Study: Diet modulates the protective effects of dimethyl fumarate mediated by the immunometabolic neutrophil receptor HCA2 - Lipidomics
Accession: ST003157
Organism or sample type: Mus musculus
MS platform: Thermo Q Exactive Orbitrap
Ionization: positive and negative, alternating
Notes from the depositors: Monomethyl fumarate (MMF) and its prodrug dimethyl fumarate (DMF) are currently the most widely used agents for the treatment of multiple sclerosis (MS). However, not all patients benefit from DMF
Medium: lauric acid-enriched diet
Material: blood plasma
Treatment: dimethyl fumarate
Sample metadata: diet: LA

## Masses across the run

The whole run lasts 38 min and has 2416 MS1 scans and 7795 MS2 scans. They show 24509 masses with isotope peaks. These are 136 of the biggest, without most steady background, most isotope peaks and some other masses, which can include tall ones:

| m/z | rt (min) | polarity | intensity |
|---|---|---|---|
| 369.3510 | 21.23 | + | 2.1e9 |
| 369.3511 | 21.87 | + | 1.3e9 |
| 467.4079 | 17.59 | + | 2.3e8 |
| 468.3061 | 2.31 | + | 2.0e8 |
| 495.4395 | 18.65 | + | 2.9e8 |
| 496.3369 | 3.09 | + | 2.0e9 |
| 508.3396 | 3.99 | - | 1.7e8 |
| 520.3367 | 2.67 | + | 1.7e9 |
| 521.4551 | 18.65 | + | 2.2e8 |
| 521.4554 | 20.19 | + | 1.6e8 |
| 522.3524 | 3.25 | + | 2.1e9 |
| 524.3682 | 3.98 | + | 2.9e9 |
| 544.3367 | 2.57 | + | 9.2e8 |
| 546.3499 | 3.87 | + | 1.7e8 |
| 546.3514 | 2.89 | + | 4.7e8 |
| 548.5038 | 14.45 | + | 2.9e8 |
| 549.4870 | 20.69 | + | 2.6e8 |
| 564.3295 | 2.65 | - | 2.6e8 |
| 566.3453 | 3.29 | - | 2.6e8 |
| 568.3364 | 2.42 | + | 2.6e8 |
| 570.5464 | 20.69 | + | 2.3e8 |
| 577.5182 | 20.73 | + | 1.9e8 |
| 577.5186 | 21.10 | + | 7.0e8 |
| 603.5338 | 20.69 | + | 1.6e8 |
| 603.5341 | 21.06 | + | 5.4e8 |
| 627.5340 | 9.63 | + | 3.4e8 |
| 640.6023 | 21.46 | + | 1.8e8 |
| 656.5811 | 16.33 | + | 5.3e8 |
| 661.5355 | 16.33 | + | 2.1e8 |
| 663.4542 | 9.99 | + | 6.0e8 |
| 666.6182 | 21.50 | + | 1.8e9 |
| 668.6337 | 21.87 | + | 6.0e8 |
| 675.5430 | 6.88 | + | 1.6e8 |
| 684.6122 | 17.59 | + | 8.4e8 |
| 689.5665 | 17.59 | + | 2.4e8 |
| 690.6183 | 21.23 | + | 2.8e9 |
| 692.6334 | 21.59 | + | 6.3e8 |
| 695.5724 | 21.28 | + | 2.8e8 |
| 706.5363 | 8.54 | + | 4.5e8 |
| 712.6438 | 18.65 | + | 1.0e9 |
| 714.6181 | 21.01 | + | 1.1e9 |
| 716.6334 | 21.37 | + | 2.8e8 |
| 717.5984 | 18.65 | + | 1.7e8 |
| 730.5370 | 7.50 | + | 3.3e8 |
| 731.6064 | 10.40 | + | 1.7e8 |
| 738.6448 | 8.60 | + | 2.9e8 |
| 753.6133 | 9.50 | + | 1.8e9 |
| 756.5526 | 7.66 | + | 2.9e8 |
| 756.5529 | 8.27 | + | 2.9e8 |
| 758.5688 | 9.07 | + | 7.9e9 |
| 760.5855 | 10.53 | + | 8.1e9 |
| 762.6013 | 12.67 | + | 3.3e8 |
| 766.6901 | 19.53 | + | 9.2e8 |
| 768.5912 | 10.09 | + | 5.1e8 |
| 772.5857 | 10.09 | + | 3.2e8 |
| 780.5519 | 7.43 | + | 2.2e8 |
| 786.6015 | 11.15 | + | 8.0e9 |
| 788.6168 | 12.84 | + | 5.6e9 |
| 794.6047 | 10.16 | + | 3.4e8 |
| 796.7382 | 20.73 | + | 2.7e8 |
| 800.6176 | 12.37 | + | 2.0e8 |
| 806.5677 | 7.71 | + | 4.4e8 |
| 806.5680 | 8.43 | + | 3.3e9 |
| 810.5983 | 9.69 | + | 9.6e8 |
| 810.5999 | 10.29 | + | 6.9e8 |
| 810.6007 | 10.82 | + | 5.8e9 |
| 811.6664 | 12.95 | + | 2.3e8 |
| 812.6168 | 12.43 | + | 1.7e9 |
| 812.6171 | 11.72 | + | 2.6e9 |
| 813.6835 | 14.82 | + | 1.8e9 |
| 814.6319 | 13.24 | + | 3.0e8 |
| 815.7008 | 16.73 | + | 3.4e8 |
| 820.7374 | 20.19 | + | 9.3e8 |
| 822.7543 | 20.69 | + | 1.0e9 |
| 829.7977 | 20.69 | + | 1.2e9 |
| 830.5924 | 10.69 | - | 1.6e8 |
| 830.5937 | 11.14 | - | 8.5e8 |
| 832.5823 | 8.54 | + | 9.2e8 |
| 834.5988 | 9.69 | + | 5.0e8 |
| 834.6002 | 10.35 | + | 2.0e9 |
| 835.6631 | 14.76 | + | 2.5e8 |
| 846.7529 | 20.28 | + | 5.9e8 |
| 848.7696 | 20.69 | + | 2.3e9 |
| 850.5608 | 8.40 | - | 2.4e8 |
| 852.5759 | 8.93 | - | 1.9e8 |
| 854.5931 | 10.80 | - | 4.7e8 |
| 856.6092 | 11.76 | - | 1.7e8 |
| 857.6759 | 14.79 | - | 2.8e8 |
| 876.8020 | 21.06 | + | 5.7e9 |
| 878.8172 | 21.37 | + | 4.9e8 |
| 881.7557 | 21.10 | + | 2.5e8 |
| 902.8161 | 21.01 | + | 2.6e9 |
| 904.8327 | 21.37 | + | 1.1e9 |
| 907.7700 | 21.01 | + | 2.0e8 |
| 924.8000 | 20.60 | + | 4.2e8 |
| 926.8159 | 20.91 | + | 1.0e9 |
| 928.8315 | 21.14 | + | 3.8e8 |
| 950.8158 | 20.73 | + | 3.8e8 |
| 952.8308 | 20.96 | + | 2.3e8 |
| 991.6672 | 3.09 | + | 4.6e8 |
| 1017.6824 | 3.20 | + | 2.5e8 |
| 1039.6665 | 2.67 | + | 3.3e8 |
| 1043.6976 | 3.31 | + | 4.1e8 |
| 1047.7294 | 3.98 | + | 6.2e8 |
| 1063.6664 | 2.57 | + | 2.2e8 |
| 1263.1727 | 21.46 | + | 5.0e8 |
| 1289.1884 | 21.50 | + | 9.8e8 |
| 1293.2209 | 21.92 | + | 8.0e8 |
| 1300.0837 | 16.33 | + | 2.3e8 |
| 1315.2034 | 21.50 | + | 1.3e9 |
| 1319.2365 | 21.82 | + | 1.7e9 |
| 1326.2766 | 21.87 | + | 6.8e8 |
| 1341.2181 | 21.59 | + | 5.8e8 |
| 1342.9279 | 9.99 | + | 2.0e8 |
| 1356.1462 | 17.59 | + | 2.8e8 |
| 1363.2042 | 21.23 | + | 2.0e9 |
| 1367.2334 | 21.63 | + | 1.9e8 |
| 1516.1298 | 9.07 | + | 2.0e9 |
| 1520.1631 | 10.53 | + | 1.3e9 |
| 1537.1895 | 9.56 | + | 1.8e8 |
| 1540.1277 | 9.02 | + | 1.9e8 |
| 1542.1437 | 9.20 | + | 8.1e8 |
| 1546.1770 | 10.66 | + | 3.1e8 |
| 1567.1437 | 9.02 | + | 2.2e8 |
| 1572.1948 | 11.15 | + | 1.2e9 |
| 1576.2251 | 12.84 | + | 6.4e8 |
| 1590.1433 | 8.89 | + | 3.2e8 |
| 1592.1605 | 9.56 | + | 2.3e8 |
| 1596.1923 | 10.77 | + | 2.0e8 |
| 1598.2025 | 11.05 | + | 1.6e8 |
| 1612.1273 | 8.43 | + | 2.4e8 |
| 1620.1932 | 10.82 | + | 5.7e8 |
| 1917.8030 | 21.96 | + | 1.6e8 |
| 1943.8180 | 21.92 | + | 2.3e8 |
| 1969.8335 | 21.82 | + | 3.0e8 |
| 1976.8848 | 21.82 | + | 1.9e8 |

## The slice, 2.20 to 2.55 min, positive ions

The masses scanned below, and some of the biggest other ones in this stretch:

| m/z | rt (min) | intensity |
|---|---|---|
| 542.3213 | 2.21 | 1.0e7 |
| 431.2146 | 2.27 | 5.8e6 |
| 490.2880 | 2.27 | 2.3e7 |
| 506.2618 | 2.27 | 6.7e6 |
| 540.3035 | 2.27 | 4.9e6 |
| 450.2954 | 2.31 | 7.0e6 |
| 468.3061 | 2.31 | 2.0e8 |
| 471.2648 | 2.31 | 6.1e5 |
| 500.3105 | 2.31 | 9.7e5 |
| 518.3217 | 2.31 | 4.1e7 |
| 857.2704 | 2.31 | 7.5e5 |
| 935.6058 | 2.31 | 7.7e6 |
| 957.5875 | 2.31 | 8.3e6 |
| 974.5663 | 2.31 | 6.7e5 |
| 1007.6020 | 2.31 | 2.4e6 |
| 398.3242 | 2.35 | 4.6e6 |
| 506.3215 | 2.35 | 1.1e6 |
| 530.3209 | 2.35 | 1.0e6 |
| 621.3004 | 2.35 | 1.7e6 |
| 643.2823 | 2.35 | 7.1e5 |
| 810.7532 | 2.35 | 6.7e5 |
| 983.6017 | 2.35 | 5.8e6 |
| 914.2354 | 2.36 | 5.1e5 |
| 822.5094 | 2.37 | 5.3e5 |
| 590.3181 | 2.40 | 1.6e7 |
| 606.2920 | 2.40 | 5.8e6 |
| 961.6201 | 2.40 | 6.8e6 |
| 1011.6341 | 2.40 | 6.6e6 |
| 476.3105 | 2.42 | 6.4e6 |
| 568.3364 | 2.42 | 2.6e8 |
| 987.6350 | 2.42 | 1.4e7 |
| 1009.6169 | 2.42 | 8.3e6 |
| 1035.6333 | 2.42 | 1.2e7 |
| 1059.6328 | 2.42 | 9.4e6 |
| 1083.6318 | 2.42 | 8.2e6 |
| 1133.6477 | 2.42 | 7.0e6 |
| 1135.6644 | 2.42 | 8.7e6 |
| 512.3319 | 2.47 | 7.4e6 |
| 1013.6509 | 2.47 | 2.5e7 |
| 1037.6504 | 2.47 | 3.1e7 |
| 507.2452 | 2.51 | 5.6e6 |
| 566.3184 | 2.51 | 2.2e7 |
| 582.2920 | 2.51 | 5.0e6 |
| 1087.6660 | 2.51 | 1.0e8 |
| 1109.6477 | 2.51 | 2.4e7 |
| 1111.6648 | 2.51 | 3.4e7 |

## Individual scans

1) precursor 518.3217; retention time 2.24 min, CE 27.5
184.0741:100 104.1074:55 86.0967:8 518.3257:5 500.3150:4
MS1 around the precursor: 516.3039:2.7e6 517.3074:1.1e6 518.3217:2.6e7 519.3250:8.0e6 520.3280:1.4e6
Lipid: LPC 18:3 (C26H48NO7P, [M+H]+). The chain is known only by its carbons and double bonds.
Peak formulas, by exact mass: 518.3257: C26H49NO7P+ precursor | 500.3150: C26H47NO6P+ loss of H2O | 184.0741: C5H15NO4P+ | 104.1074: C5H14NO+ | 86.0967: C5H12N+

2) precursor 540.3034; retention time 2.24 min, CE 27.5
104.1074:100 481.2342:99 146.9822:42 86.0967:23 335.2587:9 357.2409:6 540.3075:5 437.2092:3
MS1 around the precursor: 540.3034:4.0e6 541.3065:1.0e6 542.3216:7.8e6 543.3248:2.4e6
Comes out with scan 1, and together they fit one molecule, C26H48NO7P, as [M+H]+ there and [M+Na]+ here. So this ion is probably C26H48NNaO7P+.
Peak formulas, by exact mass: 540.3075: C26H48NNaO7P+ precursor | 481.2342: C23H39NaO7P+ loss of C3H9N | 146.9822: C2H5NaO4P+ | 104.1074: C5H14NO+ | 86.0967: C5H12N+

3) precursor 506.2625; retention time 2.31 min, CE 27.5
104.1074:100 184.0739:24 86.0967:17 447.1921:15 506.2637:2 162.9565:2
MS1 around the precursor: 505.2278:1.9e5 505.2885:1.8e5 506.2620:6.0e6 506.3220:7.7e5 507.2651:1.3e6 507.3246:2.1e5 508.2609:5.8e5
A weak lead: LPC 14:0, C22H46NO7P, [M+K]+. A better scan would help confirm this. (p = 0.59).
Peak formulas, by exact mass: 506.2637: C22H46KNO7P+ precursor | 447.1921: C19H37KO7P+ loss of C3H9N | 104.1074: C5H14NO+ | 86.0967: C5H12N+

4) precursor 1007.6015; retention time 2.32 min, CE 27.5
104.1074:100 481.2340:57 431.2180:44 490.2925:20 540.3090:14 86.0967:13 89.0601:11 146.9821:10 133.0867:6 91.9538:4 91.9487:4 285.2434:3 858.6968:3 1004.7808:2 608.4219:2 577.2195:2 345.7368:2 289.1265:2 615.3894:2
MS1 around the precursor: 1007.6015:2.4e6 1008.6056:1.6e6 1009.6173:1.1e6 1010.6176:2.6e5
By mass alone: 104.1074 C5H14NO+, 89.0601 C4H9O2+, 86.0967 C5H12N+. No confident formula. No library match.

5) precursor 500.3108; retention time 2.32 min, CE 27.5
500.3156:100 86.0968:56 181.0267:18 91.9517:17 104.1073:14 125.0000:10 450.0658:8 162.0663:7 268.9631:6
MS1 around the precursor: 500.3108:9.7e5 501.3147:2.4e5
Comes out with scan 1, and together they fit one molecule, C26H48NO7P, as [M+H]+ there and [M+H-H2O]+ here. Without that clue: By mass alone: 104.1073 C5H14NO+, 86.0968 C5H12N+. No confident formula. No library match.

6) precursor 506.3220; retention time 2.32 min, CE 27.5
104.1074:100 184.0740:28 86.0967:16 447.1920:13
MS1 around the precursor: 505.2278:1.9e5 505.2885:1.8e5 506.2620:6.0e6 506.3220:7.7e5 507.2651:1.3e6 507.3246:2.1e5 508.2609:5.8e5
Formula candidates: C25H49NO7P+, score 0.56; C32H44NO4+, score 0.18; C23H50NNaO7P+, score 0.17. The first would be C25H48NO7P as [M+H]+. If C25H49NO7P+: assigned ions: 184.0740 C5H15NO4P+, 104.1074 C5H14NO+, 86.0967 C5H12N+. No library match. The spectrum may be mixed.

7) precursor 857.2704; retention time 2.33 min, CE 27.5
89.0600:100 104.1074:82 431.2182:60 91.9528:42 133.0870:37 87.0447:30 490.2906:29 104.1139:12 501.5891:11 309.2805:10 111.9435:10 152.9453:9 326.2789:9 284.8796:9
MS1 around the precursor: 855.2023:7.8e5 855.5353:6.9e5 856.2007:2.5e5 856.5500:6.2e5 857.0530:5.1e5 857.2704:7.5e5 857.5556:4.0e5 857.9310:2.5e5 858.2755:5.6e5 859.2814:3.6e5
By mass alone: 104.1074 C5H14NO+, 89.0600 C4H9O2+, 87.0447 C4H7O2+. No confident formula. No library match. The spectrum may be mixed.

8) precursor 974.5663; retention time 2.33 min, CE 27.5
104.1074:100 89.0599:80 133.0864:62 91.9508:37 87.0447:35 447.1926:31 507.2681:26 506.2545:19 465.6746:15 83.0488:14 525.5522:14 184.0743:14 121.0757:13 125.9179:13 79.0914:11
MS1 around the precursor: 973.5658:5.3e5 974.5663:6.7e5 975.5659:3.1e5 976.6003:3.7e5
By mass alone: 104.1074 C5H14NO+, 89.0599 C4H9O2+, 87.0447 C4H7O2+. No confident formula. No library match.

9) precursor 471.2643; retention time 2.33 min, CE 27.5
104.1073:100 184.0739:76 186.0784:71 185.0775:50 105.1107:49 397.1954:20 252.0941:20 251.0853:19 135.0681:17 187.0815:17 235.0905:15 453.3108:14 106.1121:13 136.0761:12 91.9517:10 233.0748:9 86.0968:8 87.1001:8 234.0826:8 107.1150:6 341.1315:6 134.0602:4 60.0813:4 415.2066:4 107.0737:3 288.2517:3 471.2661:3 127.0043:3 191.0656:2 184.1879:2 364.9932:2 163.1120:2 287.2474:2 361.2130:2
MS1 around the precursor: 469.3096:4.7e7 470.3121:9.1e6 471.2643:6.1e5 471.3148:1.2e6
By mass alone: 104.1073 C5H14NO+, 86.0968 C5H12N+. No confident formula. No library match. The spectrum may be mixed.

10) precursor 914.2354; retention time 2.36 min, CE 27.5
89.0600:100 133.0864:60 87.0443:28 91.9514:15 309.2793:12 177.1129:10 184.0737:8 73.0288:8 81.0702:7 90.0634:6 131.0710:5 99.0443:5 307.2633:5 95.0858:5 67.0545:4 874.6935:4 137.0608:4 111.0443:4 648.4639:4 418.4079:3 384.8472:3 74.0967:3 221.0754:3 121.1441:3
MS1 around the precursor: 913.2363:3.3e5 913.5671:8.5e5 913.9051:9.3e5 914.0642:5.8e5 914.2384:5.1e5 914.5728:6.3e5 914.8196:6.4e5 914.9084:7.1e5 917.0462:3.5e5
By mass alone: 89.0600 C4H9O2+, 87.0443 C4H7O2+, 81.0702 C6H9+, 73.0288 C3H5O2+. No confident formula. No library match. The spectrum may be mixed.

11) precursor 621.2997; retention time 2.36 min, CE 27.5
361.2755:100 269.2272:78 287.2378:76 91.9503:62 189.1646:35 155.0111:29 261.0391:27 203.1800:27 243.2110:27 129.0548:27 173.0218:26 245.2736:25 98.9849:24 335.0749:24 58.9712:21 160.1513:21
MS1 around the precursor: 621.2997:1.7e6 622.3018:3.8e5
Probably LPI 20:4, C29H49O12P, as [M+H]+. A better scan would help confirm this. (p = 0.75).
Peak formulas, by exact mass: 361.2755: C23H37O3+ | 287.2378: C20H31O+ | 269.2272: C20H29+ | 243.2110: C18H27+ | 203.1800: C15H23+ | 189.1646: C14H21+ | 173.0218: C3H10O6P+ | 155.0111: C3H8O5P+ | 129.0548: C6H9O3+ | 98.9849: H4O4P+

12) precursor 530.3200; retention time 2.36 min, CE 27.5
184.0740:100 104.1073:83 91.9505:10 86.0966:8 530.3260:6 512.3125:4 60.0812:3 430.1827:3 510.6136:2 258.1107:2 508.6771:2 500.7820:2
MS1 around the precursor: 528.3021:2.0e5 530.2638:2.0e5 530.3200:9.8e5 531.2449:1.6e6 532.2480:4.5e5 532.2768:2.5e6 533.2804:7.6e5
Likely formula C27H48NO7P ([M+H]+, ion C27H49NO7P+). (p = 0.83). Likely class: Glycerophospholipids.
Peak formulas, by exact mass: 530.3260: C27H49NO7P+ precursor | 512.3125: C27H47NO6P+ loss of H2O | 184.0740: C5H15NO4P+ | 104.1073: C5H14NO+ | 86.0966: C5H12N+

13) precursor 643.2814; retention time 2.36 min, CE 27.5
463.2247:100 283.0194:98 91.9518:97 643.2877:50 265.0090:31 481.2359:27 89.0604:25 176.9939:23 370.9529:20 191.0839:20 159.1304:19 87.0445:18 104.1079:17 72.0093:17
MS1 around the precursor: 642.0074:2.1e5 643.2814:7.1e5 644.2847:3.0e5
Elutes with scan 11, and the two masses fit one molecule, C29H49O12P, as [M+H]+ there and [M+Na]+ here. So this ion is probably C29H49NaO12P+.
Peak formulas, by exact mass: 643.2877: C29H49NaO12P+ precursor | 463.2247: C23H37NaO6P+ | 283.0194: C6H13NaO9P+ | 265.0090: C6H11NaO8P+ | 89.0604: C4H9O2+ | 87.0445: C4H7O2+

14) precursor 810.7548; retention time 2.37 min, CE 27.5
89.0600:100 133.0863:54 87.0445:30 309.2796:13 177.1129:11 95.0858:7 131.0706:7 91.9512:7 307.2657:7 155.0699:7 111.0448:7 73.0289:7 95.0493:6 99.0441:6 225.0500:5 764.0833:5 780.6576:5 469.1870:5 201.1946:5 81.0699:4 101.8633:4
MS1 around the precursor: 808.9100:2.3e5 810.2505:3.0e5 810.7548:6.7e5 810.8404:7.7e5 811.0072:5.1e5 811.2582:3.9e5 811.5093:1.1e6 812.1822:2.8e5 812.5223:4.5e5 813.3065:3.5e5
By mass alone: 95.0858 C7H11+, 89.0600 C4H9O2+, 87.0445 C4H7O2+, 73.0289 C3H5O2+. No confident formula. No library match. The spectrum may be mixed.

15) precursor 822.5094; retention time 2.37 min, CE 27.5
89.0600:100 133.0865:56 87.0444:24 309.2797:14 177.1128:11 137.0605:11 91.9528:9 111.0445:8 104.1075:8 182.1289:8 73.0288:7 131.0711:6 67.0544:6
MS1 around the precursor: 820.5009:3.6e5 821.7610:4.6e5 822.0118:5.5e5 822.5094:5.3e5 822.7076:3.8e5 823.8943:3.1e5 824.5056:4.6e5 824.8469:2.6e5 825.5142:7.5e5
By mass alone: 104.1075 C5H14NO+, 89.0600 C4H9O2+, 87.0444 C4H7O2+, 73.0288 C3H5O2+, 67.0544 C5H7+. No confident formula. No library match. The spectrum may be mixed.

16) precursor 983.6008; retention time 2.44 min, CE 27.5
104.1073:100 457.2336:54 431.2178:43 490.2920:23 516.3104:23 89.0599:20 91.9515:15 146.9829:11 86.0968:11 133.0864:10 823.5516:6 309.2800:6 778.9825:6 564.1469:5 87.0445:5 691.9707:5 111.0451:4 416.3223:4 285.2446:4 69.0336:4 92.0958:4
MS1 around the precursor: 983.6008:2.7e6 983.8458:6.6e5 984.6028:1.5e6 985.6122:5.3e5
By mass alone: 104.1073 C5H14NO+, 89.0599 C4H9O2+, 86.0968 C5H12N+. No confident formula. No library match.

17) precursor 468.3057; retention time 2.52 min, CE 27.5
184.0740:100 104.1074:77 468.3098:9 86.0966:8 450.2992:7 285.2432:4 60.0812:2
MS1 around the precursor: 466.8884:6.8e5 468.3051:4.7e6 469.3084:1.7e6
This mass peaks at the same time as that of scan 3, and together they fit one molecule, C22H46NO7P, as [M+K]+ there and [M+H]+ here. lysophosphatidylcholine; LPC 14:0; C22H46NO7P; [M+H]+.
Peak formulas, by exact mass: 468.3098: C22H47NO7P+ precursor | 450.2992: C22H45NO6P+ loss of H2O | 184.0740: C5H15NO4P+ | 104.1074: C5H14NO+ | 86.0966: C5H12N+

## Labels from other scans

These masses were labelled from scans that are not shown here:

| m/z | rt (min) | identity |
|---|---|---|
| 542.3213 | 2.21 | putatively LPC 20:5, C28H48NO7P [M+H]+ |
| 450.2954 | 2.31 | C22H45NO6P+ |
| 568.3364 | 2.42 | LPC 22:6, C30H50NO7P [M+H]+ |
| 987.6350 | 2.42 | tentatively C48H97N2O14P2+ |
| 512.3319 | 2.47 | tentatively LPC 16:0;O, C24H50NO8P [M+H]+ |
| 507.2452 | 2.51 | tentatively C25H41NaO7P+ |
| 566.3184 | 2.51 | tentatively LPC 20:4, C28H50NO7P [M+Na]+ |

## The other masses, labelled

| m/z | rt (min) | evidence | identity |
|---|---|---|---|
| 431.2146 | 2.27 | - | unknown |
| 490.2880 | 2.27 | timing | probably [M+Na]+ of the molecule that gives 468.3061 (LPC 14:0) |
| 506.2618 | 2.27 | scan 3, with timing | probably [M+K]+ of the molecule that gives 468.3061 (LPC 14:0) |
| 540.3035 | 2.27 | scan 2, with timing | probably [M+Na]+ of the molecule that gives 518.3217 (LPC 18:3) |
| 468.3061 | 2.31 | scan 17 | LPC 14:0, C22H46NO7P [M+H]+ |
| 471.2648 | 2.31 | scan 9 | unknown |
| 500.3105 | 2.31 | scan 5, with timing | probably [M+H-H2O]+ of the molecule that gives 518.3217 (LPC 18:3) |
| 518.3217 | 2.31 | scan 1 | LPC 18:3, C26H48NO7P [M+H]+ |
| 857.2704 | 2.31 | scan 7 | unknown |
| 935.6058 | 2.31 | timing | probably [2M+H]+ of the molecule that gives 468.3061 (LPC 14:0) |
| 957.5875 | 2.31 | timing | probably [2M+Na]+ of the molecule that gives 468.3061 (LPC 14:0) |
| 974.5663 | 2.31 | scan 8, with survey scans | probably an isotope peak of 973.5630 |
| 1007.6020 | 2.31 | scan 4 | unknown |
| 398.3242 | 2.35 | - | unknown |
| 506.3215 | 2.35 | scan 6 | unknown |
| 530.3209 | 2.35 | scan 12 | probably C27H48NO7P [M+H]+ |
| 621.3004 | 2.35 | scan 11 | likely LPI 20:4, C29H49O12P [M+H]+ |
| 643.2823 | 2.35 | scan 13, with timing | probably [M+Na]+ of the molecule that gives 621.3004 (likely LPI 20:4) |
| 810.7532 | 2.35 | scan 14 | unknown |
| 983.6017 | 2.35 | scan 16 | unknown |
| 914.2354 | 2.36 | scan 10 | unknown |
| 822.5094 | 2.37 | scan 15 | unknown |
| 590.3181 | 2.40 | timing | probably [M+Na]+ of the molecule that gives 568.3364 (LPC 22:6) |
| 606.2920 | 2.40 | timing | probably [M+K]+ of the molecule that gives 568.3364 (LPC 22:6) |
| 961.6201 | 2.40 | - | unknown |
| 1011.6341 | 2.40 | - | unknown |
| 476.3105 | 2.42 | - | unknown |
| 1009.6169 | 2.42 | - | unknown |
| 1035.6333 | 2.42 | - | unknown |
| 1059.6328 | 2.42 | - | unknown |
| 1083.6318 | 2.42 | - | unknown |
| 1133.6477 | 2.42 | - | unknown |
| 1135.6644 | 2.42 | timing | probably [2M+H]+ of the molecule that gives 568.3364 (LPC 22:6) |
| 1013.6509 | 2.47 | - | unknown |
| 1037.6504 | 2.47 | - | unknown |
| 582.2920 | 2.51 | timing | probably [M+K]+ of the molecule that gives 566.3184 (tentatively LPC 20:4) |
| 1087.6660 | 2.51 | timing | probably [2M+H]+ of the molecule that gives 566.3184 (tentatively LPC 20:4) |
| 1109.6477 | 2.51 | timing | probably [2M+Na]+ of the molecule that gives 566.3184 (tentatively LPC 20:4) |
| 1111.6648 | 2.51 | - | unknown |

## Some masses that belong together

- At 2.31 min, 5 masses probably come from one molecule, LPC 14:0 (C22H46NO7P): 468.3061 [M+H]+, 490.2880 [M+Na]+, 506.2618 [M+K]+, 935.6058 [2M+H]+ and 957.5875 [2M+Na]+.
- At 2.31 min, 3 masses probably come from one molecule, LPC 18:3 (C26H48NO7P): 518.3217 [M+H]+, 540.3035 [M+Na]+ and 500.3105 [M+H-H2O]+.
- At 2.35 min, 2 masses probably come from one molecule, likely LPI 20:4 (C29H49O12P): 621.3004 [M+H]+ and 643.2823 [M+Na]+.
- At 2.42 min, 4 masses probably come from one molecule, LPC 22:6 (C30H50NO7P): 568.3364 [M+H]+, 590.3181 [M+Na]+, 606.2920 [M+K]+ and 1135.6644 [2M+H]+.
- At 2.51 min, 4 masses probably come from one molecule, tentatively LPC 20:4 (C28H50NO7P): 566.3184 [M+Na]+, 582.2920 [M+K]+, 1087.6660 [2M+H]+ and 1109.6477 [2M+Na]+.